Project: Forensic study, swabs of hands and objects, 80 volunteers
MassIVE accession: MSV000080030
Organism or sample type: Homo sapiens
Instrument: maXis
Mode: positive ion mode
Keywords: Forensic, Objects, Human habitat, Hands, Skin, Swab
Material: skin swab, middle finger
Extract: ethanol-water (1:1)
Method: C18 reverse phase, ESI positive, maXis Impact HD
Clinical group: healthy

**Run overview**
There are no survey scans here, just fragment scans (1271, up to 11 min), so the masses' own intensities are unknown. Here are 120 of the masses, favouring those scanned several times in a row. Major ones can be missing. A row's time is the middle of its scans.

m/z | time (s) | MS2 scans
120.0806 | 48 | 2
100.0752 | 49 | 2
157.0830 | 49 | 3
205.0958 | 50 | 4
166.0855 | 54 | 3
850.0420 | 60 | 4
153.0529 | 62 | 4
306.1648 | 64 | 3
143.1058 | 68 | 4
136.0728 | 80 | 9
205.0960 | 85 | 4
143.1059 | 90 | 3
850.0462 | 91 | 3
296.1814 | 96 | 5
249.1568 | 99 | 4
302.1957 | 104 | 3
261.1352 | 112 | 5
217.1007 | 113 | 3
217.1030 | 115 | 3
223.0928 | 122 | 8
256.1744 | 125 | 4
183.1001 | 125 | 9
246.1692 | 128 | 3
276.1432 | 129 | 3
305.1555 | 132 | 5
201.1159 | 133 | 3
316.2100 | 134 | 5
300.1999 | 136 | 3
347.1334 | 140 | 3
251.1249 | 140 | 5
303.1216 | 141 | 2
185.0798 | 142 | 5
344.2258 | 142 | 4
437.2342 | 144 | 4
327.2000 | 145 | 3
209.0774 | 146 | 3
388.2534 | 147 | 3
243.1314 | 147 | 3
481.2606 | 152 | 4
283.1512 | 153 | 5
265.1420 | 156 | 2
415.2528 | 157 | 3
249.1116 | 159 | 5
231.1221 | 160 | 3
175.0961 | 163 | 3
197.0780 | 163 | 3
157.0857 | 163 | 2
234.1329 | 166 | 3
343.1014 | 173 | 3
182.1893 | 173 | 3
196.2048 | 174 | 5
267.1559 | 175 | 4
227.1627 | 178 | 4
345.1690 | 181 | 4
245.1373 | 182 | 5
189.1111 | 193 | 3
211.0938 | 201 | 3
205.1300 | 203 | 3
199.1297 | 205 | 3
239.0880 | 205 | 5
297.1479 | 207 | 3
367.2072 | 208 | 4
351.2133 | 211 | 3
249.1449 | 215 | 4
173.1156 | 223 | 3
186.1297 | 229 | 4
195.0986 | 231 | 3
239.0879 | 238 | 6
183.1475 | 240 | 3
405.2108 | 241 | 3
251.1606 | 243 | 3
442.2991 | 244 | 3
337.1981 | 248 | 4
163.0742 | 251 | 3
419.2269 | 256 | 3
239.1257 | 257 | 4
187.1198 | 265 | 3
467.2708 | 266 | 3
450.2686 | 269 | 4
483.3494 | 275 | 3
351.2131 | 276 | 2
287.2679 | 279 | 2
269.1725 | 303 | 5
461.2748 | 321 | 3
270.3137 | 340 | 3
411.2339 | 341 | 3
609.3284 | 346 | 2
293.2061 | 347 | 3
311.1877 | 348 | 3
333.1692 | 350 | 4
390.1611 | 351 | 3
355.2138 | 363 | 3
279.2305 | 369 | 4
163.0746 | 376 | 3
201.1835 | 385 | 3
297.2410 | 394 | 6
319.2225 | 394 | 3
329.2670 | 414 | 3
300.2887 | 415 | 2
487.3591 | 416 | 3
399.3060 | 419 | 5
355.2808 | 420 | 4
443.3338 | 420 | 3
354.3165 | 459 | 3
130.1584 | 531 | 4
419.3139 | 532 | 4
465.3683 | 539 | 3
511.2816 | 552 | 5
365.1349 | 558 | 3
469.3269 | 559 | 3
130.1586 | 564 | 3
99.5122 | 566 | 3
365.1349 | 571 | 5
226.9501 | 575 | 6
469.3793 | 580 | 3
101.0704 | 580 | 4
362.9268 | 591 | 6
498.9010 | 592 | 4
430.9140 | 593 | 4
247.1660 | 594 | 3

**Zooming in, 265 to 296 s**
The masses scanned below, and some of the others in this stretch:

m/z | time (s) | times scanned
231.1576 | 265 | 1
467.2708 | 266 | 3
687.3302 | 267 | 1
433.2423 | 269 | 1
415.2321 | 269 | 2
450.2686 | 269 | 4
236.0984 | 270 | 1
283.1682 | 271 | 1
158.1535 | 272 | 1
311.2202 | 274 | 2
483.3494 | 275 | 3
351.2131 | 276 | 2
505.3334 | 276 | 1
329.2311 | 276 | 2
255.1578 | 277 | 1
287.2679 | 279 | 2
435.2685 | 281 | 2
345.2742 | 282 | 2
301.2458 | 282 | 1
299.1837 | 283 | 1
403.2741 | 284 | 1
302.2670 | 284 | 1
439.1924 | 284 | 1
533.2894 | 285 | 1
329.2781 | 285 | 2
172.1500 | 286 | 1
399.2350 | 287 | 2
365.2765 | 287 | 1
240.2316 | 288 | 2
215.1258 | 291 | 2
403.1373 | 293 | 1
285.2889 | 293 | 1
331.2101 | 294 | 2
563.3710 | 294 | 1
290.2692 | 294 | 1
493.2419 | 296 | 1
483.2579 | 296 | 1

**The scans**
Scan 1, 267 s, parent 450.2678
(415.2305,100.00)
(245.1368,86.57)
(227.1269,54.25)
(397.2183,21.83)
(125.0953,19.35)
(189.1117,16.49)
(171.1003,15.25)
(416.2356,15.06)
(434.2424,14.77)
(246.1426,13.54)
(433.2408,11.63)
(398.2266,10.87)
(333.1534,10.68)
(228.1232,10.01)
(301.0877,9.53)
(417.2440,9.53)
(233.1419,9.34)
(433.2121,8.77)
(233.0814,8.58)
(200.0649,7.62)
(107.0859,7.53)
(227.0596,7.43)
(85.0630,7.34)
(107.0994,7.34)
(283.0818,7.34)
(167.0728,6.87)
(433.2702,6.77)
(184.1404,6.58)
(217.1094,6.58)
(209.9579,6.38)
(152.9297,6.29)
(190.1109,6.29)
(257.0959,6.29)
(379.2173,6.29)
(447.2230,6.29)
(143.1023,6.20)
Best ion formula, uncertain: C21H40NO9+.
Fragment ions:
- 107.0859 C8H11+
- 125.0953 C8H13O+
- 171.1003 C9H15O3+
- 189.1117 C9H17O4+
- 227.1269 C12H19O4+
- 228.1232 C11H18NO4+
- 233.0814 C13H13O4+
- 245.1368 C12H21O5+
- 333.1534 C15H25O8+
- 397.2183 C21H33O7+
- 398.2266 C21H34O7+•
- 415.2305 C21H35O8+
- 433.2408 C21H37O9+

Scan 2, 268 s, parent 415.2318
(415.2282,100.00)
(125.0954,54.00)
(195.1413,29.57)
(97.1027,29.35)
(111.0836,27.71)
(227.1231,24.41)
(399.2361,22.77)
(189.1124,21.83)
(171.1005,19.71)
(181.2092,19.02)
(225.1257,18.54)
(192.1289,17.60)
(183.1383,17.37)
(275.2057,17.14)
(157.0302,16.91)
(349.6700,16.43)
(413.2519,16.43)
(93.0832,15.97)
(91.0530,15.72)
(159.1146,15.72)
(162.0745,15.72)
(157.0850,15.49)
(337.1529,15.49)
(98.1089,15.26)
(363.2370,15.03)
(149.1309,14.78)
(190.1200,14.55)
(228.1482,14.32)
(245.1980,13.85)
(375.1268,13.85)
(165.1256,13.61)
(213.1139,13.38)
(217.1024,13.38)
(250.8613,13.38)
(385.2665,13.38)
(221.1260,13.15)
Best ion formula, uncertain: C21H35O8+. This ion alone may not settle the call.

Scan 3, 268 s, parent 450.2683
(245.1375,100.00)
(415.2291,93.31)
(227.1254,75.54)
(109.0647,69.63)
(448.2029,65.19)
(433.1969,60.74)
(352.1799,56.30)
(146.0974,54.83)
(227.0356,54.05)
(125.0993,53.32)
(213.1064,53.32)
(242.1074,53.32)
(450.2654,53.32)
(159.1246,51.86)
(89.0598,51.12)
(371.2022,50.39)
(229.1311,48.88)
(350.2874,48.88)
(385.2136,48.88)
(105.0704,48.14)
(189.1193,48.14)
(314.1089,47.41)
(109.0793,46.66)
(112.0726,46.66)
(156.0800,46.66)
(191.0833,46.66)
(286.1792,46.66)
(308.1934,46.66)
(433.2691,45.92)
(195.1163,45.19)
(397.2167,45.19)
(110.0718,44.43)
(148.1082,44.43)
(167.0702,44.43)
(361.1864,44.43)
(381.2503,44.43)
Ion formula C21H40NO9+; adduct and structure open. This scan alone may not settle the call.

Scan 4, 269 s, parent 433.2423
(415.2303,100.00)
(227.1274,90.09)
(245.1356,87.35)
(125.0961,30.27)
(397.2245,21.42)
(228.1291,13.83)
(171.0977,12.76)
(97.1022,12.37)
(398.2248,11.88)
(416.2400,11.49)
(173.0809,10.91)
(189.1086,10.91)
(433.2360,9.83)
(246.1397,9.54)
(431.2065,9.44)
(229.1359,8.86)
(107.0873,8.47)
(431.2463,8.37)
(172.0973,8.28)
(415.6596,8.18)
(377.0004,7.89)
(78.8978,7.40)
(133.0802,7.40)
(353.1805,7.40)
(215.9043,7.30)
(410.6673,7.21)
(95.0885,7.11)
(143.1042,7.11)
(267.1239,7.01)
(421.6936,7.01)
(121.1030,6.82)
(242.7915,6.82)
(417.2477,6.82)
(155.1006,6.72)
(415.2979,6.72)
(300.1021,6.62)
Best ion formula, uncertain: C21H37O9+.
Fragment ions:
- 125.0961 C8H13O+
- 173.0809 C8H13O4+
- 227.1274 C12H19O4+
- 353.1805 C15H29O9+
- 415.2303 C21H35O8+
- 416.2400 C21H36O8+•

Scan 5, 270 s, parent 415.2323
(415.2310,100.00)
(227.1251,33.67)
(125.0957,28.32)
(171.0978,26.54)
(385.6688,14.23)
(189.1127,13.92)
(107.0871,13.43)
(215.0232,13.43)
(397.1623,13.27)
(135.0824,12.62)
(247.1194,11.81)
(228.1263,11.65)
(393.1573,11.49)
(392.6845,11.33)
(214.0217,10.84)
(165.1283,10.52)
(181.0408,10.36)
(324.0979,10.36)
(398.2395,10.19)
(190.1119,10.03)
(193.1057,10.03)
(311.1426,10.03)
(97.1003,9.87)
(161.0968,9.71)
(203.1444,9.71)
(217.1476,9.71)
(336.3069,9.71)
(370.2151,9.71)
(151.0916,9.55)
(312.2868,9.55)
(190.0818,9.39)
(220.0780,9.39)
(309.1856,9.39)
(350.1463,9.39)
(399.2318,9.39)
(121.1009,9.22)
Low-mass fragments fit 121.1009 C9H13+, 97.1003 C7H13+. No confident formula. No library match.

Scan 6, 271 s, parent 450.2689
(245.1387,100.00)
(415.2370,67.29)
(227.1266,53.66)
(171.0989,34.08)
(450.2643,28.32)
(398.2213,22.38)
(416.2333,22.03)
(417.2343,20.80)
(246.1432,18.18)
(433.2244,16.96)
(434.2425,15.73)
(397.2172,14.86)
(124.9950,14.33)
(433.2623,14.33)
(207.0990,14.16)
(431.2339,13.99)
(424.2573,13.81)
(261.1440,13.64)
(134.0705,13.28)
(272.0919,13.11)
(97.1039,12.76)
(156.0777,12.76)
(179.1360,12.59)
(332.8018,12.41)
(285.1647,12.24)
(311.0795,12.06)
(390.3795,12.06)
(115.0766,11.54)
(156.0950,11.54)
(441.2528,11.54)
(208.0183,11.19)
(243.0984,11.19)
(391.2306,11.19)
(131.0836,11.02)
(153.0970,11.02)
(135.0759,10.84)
Ion formula C21H40NO9+; adduct and structure open. This scan alone may not settle the call.

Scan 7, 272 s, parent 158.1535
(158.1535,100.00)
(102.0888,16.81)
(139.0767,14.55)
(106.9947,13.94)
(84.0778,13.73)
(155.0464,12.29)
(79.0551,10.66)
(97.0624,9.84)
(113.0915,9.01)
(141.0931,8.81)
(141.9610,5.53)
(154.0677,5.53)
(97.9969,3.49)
Best ion formula, uncertain: C9H20NO+.

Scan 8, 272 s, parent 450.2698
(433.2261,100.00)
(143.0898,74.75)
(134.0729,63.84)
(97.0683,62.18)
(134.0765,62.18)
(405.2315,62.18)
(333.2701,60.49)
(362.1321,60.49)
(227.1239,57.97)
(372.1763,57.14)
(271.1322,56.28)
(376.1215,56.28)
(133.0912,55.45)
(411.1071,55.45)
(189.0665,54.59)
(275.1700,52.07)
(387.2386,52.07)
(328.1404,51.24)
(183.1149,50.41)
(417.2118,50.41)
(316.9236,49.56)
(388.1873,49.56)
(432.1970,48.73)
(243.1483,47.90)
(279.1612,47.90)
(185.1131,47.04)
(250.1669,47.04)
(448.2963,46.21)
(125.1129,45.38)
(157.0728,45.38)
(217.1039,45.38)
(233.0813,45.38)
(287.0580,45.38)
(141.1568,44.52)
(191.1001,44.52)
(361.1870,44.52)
Best ion formula, uncertain: C21H40NO9+. This scan alone may not settle the call. Some main peaks are unassigned, so the spectrum may be mixed.

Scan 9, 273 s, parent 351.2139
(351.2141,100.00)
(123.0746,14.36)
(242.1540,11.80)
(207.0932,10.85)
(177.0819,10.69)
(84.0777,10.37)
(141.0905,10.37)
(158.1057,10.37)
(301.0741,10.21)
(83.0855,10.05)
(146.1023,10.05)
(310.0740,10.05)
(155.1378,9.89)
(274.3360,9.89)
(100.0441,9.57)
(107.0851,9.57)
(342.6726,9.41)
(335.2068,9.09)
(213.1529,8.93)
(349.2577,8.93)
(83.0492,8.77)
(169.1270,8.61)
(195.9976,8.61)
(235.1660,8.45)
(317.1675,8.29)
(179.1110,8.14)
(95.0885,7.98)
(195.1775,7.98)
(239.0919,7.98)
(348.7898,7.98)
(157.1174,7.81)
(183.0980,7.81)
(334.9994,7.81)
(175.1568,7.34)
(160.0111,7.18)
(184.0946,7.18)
Best ion formula, uncertain: C20H31O5+. This scan alone may not settle the call.

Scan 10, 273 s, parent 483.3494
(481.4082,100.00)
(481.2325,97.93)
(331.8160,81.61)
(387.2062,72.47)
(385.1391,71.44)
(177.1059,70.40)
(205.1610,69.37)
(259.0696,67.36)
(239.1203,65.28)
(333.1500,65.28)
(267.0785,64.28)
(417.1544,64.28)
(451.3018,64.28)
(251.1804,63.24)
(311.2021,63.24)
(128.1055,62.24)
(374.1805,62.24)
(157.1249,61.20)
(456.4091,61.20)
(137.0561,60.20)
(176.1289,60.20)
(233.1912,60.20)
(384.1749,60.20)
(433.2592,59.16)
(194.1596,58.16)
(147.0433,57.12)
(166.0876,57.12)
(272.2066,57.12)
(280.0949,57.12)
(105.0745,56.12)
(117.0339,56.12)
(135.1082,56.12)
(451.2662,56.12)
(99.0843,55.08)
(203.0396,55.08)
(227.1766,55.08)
Best ion formula, uncertain: C24H51O9+. This scan alone may not settle the call. Some main peaks are unassigned, so the spectrum may be mixed.

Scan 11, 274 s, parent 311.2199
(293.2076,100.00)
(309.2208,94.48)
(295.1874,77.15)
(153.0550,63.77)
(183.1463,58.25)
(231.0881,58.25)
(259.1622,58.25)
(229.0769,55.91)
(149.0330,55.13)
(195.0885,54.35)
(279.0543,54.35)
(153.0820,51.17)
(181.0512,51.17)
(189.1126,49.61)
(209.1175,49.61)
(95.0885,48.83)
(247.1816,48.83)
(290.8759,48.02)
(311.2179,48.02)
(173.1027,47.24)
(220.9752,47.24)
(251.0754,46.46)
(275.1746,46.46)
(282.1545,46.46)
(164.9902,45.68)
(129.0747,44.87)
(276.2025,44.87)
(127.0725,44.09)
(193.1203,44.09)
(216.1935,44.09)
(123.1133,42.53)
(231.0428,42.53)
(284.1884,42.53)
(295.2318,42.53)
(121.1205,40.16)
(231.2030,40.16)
Best ion formula, uncertain: C18H31O4+. This scan alone may not settle the call. Some main peaks are unassigned, so the spectrum may be mixed.

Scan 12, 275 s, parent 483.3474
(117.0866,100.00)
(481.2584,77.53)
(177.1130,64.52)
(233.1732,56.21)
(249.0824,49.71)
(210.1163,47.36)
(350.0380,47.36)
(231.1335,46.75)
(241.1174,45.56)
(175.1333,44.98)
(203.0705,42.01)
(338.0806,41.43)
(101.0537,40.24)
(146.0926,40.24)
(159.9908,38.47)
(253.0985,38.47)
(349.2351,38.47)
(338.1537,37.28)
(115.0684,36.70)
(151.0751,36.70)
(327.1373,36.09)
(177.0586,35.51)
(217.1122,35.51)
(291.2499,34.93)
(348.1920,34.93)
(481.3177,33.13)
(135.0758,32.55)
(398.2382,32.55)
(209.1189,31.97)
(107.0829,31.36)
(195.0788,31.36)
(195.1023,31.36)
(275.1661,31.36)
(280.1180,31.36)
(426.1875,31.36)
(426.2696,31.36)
Best ion formula, uncertain: C24H51O9+. This scan alone may not settle the call. Some main peaks are unassigned, so the spectrum may be mixed.

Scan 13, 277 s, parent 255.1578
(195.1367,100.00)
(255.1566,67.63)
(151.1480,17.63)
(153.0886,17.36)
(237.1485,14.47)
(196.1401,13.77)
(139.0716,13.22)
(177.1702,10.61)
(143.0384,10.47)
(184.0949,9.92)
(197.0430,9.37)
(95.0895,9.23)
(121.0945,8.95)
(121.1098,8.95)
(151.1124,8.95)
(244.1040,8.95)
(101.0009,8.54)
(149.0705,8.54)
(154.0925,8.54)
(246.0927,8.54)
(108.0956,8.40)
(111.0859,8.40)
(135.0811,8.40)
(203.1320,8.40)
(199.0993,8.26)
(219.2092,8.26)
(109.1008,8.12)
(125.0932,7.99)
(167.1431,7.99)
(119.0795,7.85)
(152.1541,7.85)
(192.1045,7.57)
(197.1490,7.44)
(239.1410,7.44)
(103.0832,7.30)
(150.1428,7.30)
Best ion formula, uncertain: C14H23O4+. Estimated probability 0.81.
Fragment ions:
- 109.1008 C8H13+
- 135.0811 C9H11O+
- 151.1124 C10H15O+
- 151.1480 C11H19+
- 167.1431 C11H19O+
- 195.1367 C12H19O2+
- 237.1485 C14H21O3+
- 255.1566 C14H23O4+ precursor

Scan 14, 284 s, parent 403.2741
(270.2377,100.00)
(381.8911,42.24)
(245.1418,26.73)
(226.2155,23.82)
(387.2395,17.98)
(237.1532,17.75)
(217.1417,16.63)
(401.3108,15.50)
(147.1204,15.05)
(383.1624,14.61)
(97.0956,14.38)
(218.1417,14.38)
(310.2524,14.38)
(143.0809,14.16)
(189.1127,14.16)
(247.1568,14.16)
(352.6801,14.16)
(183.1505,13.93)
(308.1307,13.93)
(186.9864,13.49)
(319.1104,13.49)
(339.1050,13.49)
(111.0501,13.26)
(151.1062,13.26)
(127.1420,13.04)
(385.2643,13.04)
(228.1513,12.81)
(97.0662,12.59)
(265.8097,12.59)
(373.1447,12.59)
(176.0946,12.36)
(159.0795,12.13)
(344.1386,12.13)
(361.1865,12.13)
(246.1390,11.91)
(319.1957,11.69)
Mass differences fit H2O to 385.2643. Low-mass fragments fit 151.1062 C5H15N2O3+, 143.0809 C6H11N2O2+. No confident formula. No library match.

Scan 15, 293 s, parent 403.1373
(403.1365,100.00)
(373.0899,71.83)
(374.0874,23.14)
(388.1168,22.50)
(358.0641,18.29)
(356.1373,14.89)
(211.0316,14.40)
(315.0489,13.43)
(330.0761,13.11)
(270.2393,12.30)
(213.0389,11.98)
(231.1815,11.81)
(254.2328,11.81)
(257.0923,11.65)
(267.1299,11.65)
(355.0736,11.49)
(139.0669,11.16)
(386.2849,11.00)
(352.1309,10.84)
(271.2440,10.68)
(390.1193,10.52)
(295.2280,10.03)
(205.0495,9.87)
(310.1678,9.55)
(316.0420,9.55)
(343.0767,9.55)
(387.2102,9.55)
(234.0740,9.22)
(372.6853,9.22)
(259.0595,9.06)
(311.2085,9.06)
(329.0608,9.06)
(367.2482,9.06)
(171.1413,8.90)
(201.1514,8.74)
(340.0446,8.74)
Tentatively Nobiletin, COc1ccc(-c2cc(=O)c3c(OC)c(OC)c(OC)c(OC)c3o2)cc1OC or a related isomer (C21H22O8, [M+H]+).

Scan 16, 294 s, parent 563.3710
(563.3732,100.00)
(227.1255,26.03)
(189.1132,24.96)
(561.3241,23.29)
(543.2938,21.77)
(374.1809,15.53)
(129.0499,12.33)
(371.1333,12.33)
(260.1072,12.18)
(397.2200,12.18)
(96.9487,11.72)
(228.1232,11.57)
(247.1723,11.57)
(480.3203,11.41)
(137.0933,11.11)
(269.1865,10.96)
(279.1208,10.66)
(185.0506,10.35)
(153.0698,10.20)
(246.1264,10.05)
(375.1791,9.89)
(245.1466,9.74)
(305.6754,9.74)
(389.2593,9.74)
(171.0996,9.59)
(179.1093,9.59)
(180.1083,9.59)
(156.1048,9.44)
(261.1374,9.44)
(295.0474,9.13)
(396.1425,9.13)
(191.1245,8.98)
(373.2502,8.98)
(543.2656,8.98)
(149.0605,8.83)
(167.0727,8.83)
Best ion formula, uncertain: C27H56NaO10+. This ion alone may not settle the call.

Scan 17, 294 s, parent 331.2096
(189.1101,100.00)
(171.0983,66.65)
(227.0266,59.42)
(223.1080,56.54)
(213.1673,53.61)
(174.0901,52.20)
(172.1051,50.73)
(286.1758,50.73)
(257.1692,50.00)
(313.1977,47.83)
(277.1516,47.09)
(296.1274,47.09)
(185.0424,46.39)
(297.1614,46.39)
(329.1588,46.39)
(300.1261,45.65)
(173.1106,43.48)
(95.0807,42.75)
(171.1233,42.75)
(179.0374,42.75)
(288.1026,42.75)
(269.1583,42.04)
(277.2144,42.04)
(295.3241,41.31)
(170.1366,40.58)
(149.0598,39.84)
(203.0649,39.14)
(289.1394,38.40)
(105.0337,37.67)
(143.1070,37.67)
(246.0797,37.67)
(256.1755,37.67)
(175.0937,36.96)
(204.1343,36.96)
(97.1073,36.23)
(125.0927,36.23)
Best ion formula, uncertain: C17H31O6+. This scan alone may not settle the call. Some main peaks are unassigned, so the spectrum may be mixed.

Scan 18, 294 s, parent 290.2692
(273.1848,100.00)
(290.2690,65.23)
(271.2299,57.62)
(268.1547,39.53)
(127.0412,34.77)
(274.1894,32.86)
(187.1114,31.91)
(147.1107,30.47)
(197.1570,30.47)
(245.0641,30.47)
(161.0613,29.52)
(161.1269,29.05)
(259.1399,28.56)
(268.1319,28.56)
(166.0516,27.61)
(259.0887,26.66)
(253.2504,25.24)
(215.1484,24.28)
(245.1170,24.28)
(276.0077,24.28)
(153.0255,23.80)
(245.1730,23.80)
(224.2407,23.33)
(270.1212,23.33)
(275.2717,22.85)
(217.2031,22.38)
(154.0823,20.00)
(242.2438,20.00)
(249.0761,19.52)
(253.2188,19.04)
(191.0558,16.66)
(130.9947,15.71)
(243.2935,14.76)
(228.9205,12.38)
Best ion formula, uncertain: C16H36NO3+. This scan alone may not settle the call. Some main peaks are unassigned, so the spectrum may be mixed.

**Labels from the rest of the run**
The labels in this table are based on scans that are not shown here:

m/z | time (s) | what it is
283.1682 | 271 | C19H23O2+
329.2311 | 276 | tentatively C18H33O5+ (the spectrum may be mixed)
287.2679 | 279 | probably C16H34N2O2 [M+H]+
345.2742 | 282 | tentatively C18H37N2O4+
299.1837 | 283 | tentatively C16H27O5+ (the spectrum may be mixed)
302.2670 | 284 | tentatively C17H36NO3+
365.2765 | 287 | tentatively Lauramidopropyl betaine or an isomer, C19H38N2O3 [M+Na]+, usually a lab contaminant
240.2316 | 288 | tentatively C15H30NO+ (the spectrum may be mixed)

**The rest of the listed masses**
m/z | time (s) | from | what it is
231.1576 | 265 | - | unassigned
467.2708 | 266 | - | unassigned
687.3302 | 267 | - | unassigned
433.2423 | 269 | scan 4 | tentatively C21H37O9+
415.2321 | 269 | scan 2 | tentatively C21H35O8+
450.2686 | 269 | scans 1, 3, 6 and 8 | tentatively C21H40NO9+
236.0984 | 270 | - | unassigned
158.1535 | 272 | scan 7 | tentatively C9H20NO+
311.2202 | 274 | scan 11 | tentatively C18H31O4+ (the spectrum may be mixed)
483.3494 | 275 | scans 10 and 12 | tentatively C24H51O9+ (the spectrum may be mixed)
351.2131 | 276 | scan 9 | tentatively C20H31O5+
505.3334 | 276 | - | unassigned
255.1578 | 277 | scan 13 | tentatively C14H23O4+
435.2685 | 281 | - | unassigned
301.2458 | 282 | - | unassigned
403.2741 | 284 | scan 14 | unassigned
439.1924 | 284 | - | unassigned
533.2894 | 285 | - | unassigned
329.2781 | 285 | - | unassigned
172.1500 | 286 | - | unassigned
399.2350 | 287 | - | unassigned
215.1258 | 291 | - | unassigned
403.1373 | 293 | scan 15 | tentatively Nobiletin or an isomer, C21H22O8 [M+H]+
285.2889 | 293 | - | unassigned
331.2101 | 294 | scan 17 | tentatively C17H31O6+ (the spectrum may be mixed)
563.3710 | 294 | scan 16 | tentatively C27H56NaO10+
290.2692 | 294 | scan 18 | tentatively C16H36NO3+ (the spectrum may be mixed)
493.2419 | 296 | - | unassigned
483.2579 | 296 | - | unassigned